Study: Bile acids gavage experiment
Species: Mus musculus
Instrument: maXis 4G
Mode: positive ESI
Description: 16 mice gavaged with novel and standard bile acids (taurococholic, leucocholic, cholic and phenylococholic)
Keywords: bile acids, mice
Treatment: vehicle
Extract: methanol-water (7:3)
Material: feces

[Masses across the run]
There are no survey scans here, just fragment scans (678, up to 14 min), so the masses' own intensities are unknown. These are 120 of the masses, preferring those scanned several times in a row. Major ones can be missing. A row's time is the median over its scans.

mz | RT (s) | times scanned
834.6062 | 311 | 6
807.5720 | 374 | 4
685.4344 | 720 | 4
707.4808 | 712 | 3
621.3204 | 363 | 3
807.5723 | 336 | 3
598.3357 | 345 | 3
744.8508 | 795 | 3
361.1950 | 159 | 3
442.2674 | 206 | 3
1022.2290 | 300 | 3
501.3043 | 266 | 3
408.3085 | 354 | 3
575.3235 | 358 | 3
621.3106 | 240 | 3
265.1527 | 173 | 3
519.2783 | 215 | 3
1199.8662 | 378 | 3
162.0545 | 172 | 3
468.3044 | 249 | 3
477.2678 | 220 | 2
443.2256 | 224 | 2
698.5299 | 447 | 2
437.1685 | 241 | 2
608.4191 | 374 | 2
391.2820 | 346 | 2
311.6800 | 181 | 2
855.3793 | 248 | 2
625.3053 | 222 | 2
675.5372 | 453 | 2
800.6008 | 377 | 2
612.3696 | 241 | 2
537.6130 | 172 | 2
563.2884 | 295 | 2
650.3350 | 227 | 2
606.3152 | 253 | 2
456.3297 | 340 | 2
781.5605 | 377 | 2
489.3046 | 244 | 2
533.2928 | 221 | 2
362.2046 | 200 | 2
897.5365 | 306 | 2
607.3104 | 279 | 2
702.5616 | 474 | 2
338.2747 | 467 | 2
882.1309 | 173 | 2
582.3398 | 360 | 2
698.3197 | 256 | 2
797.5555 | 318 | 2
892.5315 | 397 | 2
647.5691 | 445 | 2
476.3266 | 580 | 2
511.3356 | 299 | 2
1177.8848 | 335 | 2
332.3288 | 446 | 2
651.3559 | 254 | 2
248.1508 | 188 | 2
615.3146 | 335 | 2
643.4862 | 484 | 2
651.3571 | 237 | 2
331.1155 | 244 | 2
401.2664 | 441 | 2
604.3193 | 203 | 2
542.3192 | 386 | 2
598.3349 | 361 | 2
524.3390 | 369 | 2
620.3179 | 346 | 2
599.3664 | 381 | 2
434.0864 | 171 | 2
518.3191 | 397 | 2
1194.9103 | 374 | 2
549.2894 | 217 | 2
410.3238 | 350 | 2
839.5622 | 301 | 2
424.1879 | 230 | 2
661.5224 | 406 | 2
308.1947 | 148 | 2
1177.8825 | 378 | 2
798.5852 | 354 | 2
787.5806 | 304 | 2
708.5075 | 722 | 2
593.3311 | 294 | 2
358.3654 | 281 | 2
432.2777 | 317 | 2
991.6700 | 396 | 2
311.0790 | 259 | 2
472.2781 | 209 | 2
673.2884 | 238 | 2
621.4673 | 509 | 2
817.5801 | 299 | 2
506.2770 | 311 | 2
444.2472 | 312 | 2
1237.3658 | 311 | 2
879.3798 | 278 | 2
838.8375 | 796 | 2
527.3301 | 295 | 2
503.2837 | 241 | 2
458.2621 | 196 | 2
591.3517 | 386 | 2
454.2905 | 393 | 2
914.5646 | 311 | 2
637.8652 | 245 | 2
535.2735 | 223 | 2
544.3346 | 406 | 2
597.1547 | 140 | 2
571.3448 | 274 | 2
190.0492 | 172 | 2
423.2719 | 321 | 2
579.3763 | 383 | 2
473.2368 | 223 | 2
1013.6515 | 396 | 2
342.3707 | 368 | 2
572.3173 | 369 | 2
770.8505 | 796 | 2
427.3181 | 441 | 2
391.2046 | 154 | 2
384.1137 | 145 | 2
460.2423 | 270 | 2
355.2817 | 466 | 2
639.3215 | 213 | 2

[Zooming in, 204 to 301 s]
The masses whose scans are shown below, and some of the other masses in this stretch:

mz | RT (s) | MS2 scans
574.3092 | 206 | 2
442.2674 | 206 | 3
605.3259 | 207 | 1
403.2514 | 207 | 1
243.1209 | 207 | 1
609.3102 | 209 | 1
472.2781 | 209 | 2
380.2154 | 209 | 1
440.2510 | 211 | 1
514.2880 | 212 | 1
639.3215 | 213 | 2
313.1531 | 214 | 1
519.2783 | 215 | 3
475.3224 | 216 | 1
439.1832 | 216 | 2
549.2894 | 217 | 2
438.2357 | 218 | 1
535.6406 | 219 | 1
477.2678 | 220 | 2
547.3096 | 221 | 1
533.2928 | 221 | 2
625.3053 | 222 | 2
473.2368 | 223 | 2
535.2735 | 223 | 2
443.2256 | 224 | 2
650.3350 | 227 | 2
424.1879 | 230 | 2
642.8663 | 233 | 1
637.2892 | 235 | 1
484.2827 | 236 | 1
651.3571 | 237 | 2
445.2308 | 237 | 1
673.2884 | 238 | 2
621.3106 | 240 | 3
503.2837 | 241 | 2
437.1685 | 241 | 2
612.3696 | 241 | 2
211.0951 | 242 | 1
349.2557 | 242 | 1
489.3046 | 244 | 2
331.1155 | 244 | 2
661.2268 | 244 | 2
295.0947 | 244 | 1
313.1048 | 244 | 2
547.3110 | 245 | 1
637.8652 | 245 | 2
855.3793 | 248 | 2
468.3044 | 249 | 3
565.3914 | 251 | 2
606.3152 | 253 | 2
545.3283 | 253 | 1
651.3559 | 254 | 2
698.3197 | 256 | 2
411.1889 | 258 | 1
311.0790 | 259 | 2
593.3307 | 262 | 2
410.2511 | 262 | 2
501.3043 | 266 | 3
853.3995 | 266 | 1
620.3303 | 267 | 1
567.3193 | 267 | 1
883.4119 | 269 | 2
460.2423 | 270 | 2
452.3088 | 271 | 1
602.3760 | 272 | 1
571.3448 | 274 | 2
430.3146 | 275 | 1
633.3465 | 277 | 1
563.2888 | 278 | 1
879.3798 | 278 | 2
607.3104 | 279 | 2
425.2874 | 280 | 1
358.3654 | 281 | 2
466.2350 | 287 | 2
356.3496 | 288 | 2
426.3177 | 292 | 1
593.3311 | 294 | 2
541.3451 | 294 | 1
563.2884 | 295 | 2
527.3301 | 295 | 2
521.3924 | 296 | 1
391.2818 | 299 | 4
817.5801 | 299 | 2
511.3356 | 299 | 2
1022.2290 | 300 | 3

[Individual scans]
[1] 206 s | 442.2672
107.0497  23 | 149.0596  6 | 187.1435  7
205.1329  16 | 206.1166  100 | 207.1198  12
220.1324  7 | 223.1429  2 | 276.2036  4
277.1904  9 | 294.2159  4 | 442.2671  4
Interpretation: Ion C25H36N3O4+, likely [M+H]+ of C25H35N3O4; structure open. Likely class: Phenols.
Peaks:
  107.0497: C7H7O+
  149.0596: C9H9O2+
  187.1435: C9H19N2O2+
  205.1329: C12H17N2O+
  206.1166: C12H16NO2+
  220.1324: C13H18NO2+
  277.1904: C16H25N2O2+
  442.2671: C25H36N3O4+ precursor
Possible structures for C25H35N3O4 [M+H]+ (probability):
  NCCCCN(CCCNC(=O)CCc1ccc(O)cc1)C(=O)CCc1ccc(O)cc1 (in silico) 0.11
  O=C(CCc1ccc(O)cc1)NCCCCNCCCNC(=O)CCc1ccc(O)cc1 (in silico) 0.05
  none of these 0.84

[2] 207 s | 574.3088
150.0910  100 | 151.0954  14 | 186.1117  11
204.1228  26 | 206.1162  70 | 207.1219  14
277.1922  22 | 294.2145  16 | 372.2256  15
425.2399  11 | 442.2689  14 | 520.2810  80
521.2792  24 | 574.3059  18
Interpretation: Mass differences fit 3 H2O to 520.2810, C5H8O4 to 442.2689. Formula: undetermined. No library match.

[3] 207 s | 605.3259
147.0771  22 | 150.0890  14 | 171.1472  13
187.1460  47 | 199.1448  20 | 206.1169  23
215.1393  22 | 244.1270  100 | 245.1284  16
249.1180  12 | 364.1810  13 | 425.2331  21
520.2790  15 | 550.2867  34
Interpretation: Ion C29H45N6O8+, likely [M+H]+ of C29H44N6O8; structure open. Likely class: Polypeptides. This scan alone may not settle the call.
Peaks:
  147.0771: C5H11N2O3+
  199.1448: C10H19N2O2+
  206.1169: C12H16NO2+
  215.1393: C10H19N2O3+
  249.1180: C8H17N4O5+
  364.1810: C13H26N5O7+
  550.2867: C26H40N5O8+

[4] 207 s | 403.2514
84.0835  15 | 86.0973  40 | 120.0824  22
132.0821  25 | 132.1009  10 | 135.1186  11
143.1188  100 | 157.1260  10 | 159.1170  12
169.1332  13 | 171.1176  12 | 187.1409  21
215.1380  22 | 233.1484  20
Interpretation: Low-mass fragments fit 171.1176 C13H15+, 159.1170 C12H15+, 143.1188 C7H15N2O+, 86.0973 C5H12N+. Formula: undetermined. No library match.

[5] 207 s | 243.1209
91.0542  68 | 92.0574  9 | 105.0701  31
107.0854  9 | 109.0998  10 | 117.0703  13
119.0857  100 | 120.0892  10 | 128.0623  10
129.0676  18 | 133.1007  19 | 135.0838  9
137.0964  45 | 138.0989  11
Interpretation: Composition C12H19O5+; not identified further.
Peaks:
  91.0542: C7H7+
  105.0701: C8H9+
  107.0854: C8H11+
  109.0998: C8H13+
  117.0703: C9H9+
  119.0857: C9H11+
  133.1007: C10H13+
  137.0964: C9H13O+

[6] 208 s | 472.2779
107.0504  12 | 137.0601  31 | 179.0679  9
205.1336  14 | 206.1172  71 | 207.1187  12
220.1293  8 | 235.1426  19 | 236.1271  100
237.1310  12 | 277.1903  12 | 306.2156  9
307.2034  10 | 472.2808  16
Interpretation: Ion formula probably C26H38N3O5+.
Peaks:
  137.0601: C8H9O2+
  205.1336: C12H17N2O+
  206.1172: C12H16NO2+
  220.1293: C8H18N3O4+
  235.1426: C13H19N2O2+
  236.1271: C13H18NO3+
  277.1903: C16H25N2O2+
  306.2156: C17H28N3O2+
  472.2808: C26H38N3O5+ precursor
Possible structures for C26H37N3O5 [M+H]+ (probability):
  COc1cc(CCC(=O)NCCCN(CCCCN)C(=O)CCc2ccc(O)cc2)ccc1O (in silico) 0.07
  COc1cc(CCC(=O)NCCCCNCCCNC(=O)CCc2ccc(O)cc2)ccc1O (in silico) 0.03
  none of these 0.90

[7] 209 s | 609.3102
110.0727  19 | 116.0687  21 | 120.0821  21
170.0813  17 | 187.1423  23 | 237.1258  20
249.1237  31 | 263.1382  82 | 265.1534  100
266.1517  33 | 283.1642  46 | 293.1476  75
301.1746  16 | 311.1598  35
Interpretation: Ion formula probably C29H45N4O10+.
Peaks:
  170.0813: C8H12NO3+
  187.1423: C9H19N2O2+
  249.1237: C13H17N2O3+
  263.1382: C14H19N2O3+
  265.1534: C14H21N2O3+
  283.1642: C14H23N2O4+
  293.1476: C15H21N2O4+
  301.1746: C14H25N2O5+
  311.1598: C15H23N2O5+

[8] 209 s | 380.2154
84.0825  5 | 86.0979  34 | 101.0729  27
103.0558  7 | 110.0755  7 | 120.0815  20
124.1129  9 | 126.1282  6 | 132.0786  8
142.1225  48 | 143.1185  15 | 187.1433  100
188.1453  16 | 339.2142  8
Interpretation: Ion C19H30N3O5+, likely [M+H]+ of C19H29N3O5; structure open. Likely class: Polypeptides.
Peaks:
  120.0815: C8H10N+
  124.1129: C8H14N+
  126.1282: C8H16N+
  142.1225: C8H16NO+
  143.1185: C7H15N2O+
  187.1433: C9H19N2O2+
Possible structures for C19H29N3O5 [M+H]+ (probability):
  Thr-Leu-Phe, CC(C)CC(NC(=O)C(N)C(C)O)C(=O)NC(Cc1ccccc1)C(=O)O 0.12
  Thr-Ile-Phe, CCC(C)C(NC(=O)C(N)C(C)O)C(=O)NC(Cc1ccccc1)C(=O)O 0.11
  none of these 0.77

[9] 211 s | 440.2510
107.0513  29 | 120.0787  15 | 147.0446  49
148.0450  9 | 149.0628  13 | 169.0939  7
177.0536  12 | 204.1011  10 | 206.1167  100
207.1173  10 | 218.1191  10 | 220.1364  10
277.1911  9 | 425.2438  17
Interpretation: Ion C25H34N3O4+, likely [M+H]+ of C25H33N3O4; structure open.
Peaks:
  147.0446: C9H7O2+
  177.0536: C10H9O3+
  204.1011: C12H14NO2+
  206.1167: C12H16NO2+
  277.1911: C16H25N2O2+
Possible structures for C25H33N3O4 [M+H]+ (probability):
  O=C(C=Cc1ccc(O)cc1)NCCCCNCCCNC(=O)CCc1ccc(O)cc1 (in silico) 0.13
  CC(C)CC(NC(=O)C(CCc1ccccc1)NC(C)C(=O)O)C(=O)Nc1ccccc1 0.04
  none of these 0.83

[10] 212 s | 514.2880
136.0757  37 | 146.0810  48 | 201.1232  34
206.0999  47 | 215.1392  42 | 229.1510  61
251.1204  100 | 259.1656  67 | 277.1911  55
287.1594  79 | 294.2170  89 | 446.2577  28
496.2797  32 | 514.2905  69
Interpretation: Mass differences fit H2O to 496.2797. Low-mass fragments fit 146.0810 C6H12NO3+. Formula: undetermined. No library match.

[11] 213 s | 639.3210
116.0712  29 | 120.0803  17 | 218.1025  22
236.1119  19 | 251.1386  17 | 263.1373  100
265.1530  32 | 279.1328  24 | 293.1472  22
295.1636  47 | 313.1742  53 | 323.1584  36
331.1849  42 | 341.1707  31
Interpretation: Ion formula probably C30H47N4O11+.
Peaks:
  116.0712: C5H10NO2+
  120.0803: C8H10N+
  218.1025: C9H16NO5+
  236.1119: C9H18NO6+
  251.1386: C13H19N2O3+
  263.1373: C14H19N2O3+
  265.1530: C14H21N2O3+
  279.1328: C14H19N2O4+
  295.1636: C15H23N2O4+
  313.1742: C15H25N2O5+
  323.1584: C16H23N2O5+
  331.1849: C15H27N2O6+
  341.1707: C16H25N2O6+
Possible structures for C30H46N4O11 [M+H]+ (probability):
  CC(C)CC(NC(=O)C(NCC(=O)C(O)C(O)C(O)CO)C(C)O)C(=O)NC(Cc1ccccc1)C(=O)N1CCCC1C(=O)O (in silico) 0.14
  none of these 0.86

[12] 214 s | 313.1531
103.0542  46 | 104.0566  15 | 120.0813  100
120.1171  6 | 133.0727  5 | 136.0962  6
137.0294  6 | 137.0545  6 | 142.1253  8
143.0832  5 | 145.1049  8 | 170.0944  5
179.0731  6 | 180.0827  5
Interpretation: Ion C18H21N2O3+, likely [M+H]+ of C18H20N2O3; structure open. Likely class: Carboxylic acids and derivatives.
Peaks:
  103.0542: C8H7+
  120.0813: C8H10N+
  136.0962: C5H14NO3+
Possible structures for C18H20N2O3 [M+H]+ (probability):
  Phe-Phe, NC(Cc1ccccc1)C(=O)NC(Cc1ccccc1)C(=O)O 0.28
  none of these 0.72

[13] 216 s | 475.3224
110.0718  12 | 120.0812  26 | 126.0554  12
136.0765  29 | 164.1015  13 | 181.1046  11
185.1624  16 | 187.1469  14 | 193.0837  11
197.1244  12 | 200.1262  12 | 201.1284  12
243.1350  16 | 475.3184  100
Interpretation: Low-mass fragments fit 136.0765 C8H10NO+, 126.0554 C6H8NO2+, 120.0812 C8H10N+. Formula: undetermined. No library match.

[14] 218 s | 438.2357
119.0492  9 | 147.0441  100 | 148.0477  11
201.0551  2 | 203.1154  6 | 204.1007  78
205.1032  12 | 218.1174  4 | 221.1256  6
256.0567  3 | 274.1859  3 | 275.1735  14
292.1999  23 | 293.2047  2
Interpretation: Level 3: C25H31N3O4 | [M+H]+ | Dicoumaroyl Spermidine or isomer | O=C(C=Cc1ccc(O)cc1)NCCCCNCCCNC(=O)C=Cc1ccc(O)cc1. Class: Benzenoids > Benzene and substituted derivatives.
Peaks:
  119.0492: C8H7O+
  147.0441: C9H7O2+
  204.1007: C12H14NO2+
  275.1735: C16H23N2O2+
  292.1999: C16H26N3O2+

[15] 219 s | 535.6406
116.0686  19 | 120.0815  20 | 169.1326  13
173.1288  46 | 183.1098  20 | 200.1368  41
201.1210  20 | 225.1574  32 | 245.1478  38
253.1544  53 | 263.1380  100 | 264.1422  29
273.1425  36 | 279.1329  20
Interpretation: Low-mass fragments fit 120.0815 C8H10N+. Formula: undetermined. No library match.

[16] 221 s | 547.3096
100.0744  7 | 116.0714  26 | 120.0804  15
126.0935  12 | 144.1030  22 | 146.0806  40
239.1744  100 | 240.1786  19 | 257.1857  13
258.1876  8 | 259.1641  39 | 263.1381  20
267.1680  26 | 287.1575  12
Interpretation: Ion C28H43N4O7+, likely [M+H]+ of C28H42N4O7; structure open.
Peaks:
  116.0714: C5H10NO2+
  120.0804: C8H10N+
  144.1030: C7H14NO2+
  146.0806: C6H12NO3+
  239.1744: C13H23N2O2+
  257.1857: C13H25N2O3+
  259.1641: C12H23N2O4+
  263.1381: C14H19N2O3+

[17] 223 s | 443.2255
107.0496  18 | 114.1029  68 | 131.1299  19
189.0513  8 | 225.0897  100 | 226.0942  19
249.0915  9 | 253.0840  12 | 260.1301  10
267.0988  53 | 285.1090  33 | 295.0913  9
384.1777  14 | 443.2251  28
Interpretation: Ion C23H31N4O5+, likely [M+H]+ of C23H30N4O5; structure open.
Peaks:
  107.0496: C7H7O+
  114.1029: C5H12N3+
  131.1299: C5H15N4+
  189.0513: C6H9N2O5+
  225.0897: C15H13O2+
  249.0915: C17H13O2+
  267.0988: C12H15N2O5+
  384.1777: C22H26NO5+
  443.2251: C23H31N4O5+ precursor

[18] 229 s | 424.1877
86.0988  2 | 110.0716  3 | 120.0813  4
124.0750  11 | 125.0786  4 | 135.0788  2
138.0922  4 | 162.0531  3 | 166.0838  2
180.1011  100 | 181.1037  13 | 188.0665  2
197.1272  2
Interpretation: Candidate ion formulas, none certain: C20H30N3O5S+, score 0.12. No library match.

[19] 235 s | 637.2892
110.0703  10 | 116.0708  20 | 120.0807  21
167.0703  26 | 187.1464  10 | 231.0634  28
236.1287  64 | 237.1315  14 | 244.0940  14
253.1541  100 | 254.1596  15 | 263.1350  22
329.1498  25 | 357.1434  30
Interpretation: Low-mass fragments fit 120.0807 C8H10N+, 116.0708 C5H10NO2+. Formula: undetermined. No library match.

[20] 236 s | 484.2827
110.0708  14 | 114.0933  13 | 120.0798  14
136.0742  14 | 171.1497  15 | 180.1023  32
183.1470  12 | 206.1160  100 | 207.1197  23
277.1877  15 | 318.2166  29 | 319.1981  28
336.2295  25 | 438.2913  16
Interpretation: Formula: undetermined. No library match.

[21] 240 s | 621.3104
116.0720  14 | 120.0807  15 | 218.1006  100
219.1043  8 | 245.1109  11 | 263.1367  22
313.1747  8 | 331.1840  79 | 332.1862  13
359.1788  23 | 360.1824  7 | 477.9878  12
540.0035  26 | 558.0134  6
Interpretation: Ion C30H45N4O10+, likely [M+H]+ of C30H44N4O10; structure open.
Peaks:
  120.0807: C8H10N+
  245.1109: C10H17N2O5+
  313.1747: C15H25N2O5+

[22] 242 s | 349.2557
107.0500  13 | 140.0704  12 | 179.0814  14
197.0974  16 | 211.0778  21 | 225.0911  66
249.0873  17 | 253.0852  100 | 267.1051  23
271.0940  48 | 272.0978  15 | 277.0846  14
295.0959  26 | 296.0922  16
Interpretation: Low-mass fragments fit 107.0500 C7H7O+. Formula: undetermined. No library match.

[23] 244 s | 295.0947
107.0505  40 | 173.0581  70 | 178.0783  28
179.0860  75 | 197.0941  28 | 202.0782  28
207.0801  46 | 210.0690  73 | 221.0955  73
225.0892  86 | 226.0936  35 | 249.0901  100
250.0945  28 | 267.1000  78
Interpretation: Composition C18H15O4+; not identified further.
Peaks:
  173.0581: C11H9O2+
  179.0860: C14H11+
  207.0801: C15H11O+
  221.0955: C16H13O+
  225.0892: C15H13O2+
  249.0901: C17H13O2+
  267.1000: C17H15O3+

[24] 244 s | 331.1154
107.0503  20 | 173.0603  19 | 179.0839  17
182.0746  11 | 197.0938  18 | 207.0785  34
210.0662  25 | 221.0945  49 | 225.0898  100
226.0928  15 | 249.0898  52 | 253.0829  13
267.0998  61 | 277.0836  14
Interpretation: Ion C18H19O6+, likely [M+H]+ of C18H18O6; structure open.
Peaks:
  107.0503: C7H7O+
  173.0603: C11H9O2+
  179.0839: C14H11+
  207.0785: C15H11O+
  221.0945: C16H13O+
  225.0898: C15H13O2+
  249.0898: C17H13O2+
  267.0998: C17H15O3+
  277.0836: C18H13O3+

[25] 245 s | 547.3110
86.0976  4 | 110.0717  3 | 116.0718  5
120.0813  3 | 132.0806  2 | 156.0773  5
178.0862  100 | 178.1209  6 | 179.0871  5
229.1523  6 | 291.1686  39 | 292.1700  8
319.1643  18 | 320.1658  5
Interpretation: Ion C28H43N4O7+, likely [M+H]+ of C28H42N4O7; structure open.
Peaks:
  156.0773: C6H10N3O2+
  178.0862: C10H12NO2+
  291.1686: C16H23N2O3+
  319.1643: C17H23N2O4+

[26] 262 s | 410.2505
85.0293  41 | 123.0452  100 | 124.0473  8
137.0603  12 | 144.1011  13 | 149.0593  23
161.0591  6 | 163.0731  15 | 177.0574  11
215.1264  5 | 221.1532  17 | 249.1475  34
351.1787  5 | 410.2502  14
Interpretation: Level 3: CAR 15:4;O2 | C22H35NO6 | [M+H]+. The places of the oxygens and of any double bond are not determined.
Peaks:
  85.0293: C4H5O2+
  137.0603: C8H9O2+
  144.1011: C7H14NO2+
  149.0593: C9H9O2+
  161.0591: C10H9O2+
  215.1264: C11H19O4+
  221.1532: C14H21O2+
  249.1475: C15H21O3+
  351.1787: C19H27O6+
  410.2502: C22H36NO6+ precursor

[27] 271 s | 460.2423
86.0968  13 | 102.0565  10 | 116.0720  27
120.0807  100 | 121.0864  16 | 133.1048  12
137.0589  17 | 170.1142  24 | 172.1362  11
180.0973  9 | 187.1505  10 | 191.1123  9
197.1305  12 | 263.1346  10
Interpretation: Low-mass fragments fit 120.0807 C8H10N+, 86.0968 C5H12N+. Formula: undetermined. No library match.

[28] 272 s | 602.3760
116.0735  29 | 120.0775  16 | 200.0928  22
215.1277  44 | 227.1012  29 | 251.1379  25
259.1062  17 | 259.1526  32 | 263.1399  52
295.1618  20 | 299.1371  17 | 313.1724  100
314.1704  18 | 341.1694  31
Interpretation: Candidate ion formulas, none certain: C29H58NNaO8P+, score 0.15; C31H57NO8P+, score 0.11. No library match.

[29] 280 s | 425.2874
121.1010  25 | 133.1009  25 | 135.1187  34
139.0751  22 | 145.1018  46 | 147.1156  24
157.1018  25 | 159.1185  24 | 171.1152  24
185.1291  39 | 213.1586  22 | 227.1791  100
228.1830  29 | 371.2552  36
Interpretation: Mass differences fit 3 H2O to 371.2552. Low-mass fragments fit 157.1018 C12H13+, 145.1018 C11H13+, 133.1009 C10H13+, 121.1010 C9H13+. Formula: undetermined. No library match.

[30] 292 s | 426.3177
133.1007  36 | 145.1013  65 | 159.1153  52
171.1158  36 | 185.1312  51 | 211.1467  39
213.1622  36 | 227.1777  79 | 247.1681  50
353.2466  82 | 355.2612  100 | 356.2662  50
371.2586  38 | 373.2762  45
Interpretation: Formula C24H40O5, ion [M+NH4]+. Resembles cholic acid (CC(CCC(=O)O)C1CCC2C3C(O)CC4CC(O)CCC4(C)C3CC(O)C12C) but not peak for peak; possibly an isomer. Compound class: Lipids and lipid-like molecules > Steroids and steroid derivatives.
Peaks:
  133.1007: C10H13+
  145.1013: C11H13+
  159.1153: C12H15+
  171.1158: C13H15+
  185.1312: C14H17+
  211.1467: C16H19+
  213.1622: C16H21+
  227.1777: C17H23+
  355.2612: C24H35O2+

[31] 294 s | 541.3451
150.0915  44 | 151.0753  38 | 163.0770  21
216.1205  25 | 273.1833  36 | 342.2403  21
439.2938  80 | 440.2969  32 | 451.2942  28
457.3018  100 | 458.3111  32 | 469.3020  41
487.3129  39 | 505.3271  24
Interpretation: Ion C28H49N2O8+, likely [M+H]+ of C28H48N2O8; structure open.
Peaks:
  150.0915: C9H12NO+
  151.0753: C9H11O2+
  273.1833: C18H25O2+
  439.2938: C27H39N2O3+
  451.2942: C28H39N2O3+
  458.3111: C24H44NO7+
  505.3271: C28H45N2O6+

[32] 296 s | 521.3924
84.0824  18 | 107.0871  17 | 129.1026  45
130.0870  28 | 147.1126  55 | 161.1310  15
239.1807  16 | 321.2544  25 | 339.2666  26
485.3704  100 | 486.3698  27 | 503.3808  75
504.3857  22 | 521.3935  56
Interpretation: Lys-DCA, CC(CCC(=O)NC(CCCCN)C(=O)O)C1CCC2C3CCC4CC(O)CCC4(C)C3CC(O)C12C or a close isomer (C30H52N2O5, [M+H]+). Likely class: Steroids and steroid derivatives.
Peaks:
  129.1026: C6H13N2O+
  130.0870: C6H12NO2+
  147.1126: C6H15N2O2+
  161.1310: C12H17+
  239.1807: C18H23+
  321.2544: C19H33N2O2+
  485.3704: C30H49N2O3+
  503.3808: C30H51N2O4+
  521.3935: C30H53N2O5+ precursor
Possible structures for C30H52N2O5 [M+H]+ (probability):
  Lys-DCA, CC(CCC(=O)NC(CCCCN)C(=O)O)C1CCC2C3CCC4CC(O)CCC4(C)C3CC(O)C12C 0.15
  CC(CCC(=O)NCCCCC(N)C(=O)O)C1CCC2C3CCC4CC(O)CCC4(C)C3CC(O)C12C 0.03
  none of these 0.82

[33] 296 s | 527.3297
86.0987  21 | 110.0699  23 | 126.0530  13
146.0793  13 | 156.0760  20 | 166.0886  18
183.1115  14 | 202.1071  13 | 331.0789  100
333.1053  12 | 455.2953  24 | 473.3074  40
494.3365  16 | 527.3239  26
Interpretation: Formula: undetermined. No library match.

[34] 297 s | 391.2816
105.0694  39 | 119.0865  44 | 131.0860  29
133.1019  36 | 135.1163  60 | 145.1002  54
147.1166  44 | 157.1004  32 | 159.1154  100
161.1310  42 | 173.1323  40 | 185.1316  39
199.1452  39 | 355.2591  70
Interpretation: Composition C24H39O4+; not identified further. Likely class: Steroids and steroid derivatives.
Peaks:
  105.0694: C8H9+
  119.0865: C9H11+
  131.0860: C10H11+
  133.1019: C10H13+
  135.1163: C10H15+
  145.1002: C11H13+
  147.1166: C11H15+
  157.1004: C12H13+
  159.1154: C12H15+
  161.1310: C12H17+
  173.1323: C13H17+
  185.1316: C14H17+

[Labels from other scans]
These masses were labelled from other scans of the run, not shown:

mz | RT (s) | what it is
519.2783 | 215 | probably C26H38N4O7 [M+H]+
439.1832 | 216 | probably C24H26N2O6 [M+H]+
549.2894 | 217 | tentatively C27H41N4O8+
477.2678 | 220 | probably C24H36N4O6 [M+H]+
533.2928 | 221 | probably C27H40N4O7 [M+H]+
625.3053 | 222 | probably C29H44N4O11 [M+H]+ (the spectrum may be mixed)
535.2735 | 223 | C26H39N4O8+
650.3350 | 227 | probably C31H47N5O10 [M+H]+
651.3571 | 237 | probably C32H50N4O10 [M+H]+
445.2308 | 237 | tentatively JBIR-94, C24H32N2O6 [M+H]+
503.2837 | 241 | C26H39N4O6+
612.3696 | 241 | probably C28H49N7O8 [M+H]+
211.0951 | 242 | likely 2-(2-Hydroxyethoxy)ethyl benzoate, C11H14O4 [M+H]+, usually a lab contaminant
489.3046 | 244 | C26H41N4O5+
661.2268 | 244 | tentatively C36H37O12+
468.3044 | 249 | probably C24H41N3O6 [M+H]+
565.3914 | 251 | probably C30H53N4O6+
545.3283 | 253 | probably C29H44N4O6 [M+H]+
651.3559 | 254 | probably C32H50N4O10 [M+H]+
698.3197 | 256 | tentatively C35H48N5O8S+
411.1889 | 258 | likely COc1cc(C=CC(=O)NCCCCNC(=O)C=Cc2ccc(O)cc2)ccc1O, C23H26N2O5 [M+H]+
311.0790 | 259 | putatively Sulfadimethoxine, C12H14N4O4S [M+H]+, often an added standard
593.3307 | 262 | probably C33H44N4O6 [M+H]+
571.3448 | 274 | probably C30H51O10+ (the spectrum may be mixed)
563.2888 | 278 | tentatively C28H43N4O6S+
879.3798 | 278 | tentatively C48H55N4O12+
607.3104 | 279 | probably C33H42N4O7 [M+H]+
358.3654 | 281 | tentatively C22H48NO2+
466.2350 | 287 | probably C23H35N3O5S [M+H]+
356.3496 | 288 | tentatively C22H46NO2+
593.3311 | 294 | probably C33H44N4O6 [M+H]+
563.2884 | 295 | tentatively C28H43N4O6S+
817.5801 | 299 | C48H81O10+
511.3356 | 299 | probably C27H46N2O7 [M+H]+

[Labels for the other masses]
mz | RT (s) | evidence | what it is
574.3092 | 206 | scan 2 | unknown
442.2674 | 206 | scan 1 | probably C25H35N3O4 [M+H]+
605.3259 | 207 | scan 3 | probably C29H44N6O8 [M+H]+
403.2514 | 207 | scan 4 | unknown
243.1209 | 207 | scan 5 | C12H19O5+
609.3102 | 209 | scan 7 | tentatively C29H45N4O10+
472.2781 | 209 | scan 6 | tentatively C26H38N3O5+
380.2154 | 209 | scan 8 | probably C19H29N3O5 [M+H]+
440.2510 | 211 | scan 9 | probably C25H33N3O4 [M+H]+
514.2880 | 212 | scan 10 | unknown
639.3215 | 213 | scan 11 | tentatively C30H47N4O11+
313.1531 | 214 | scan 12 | probably C18H20N2O3 [M+H]+
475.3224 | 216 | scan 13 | unknown
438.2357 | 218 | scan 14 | tentatively Dicoumaroyl Spermidine or an isomer, C25H31N3O4 [M+H]+
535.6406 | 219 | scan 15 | unknown
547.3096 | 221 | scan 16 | probably C28H42N4O7 [M+H]+
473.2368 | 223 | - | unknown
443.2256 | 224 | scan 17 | probably C23H30N4O5 [M+H]+
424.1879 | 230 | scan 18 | unknown
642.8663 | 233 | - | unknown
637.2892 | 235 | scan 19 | unknown
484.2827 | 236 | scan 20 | unknown
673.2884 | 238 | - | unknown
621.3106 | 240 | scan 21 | probably C30H44N4O10 [M+H]+
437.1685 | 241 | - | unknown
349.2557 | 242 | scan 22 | unknown
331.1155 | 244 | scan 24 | probably C18H18O6 [M+H]+
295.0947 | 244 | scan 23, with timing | probably [M+H-2H2O]+ of the molecule that gives 331.1155 (C18H18O6)
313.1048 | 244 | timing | probably [M+H-H2O]+ of the molecule that gives 331.1155 (C18H18O6)
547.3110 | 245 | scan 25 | probably C28H42N4O7 [M+H]+
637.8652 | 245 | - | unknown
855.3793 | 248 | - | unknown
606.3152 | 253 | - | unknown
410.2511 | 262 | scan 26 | CAR 15:4;O2, C22H35NO6 [M+H]+
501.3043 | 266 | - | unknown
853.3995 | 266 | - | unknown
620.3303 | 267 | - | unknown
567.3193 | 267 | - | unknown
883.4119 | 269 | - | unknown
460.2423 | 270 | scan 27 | unknown
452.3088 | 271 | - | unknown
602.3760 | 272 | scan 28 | unknown
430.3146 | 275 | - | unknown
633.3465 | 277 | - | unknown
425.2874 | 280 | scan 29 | unknown
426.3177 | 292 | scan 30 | tentatively cholic acid or an isomer, C24H40O5 [M+NH4]+
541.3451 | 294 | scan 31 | probably C28H48N2O8 [M+H]+
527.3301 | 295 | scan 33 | unknown
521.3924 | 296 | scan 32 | Lys-DCA or an isomer, C30H52N2O5 [M+H]+
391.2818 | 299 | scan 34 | C24H39O4+
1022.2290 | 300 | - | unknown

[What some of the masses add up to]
- At 244 s, 3 masses probably come from one molecule, C18H18O6: 331.1155 [M+H]+, 313.1048 [M+H-H2O]+ and 295.0947 [M+H-2H2O]+.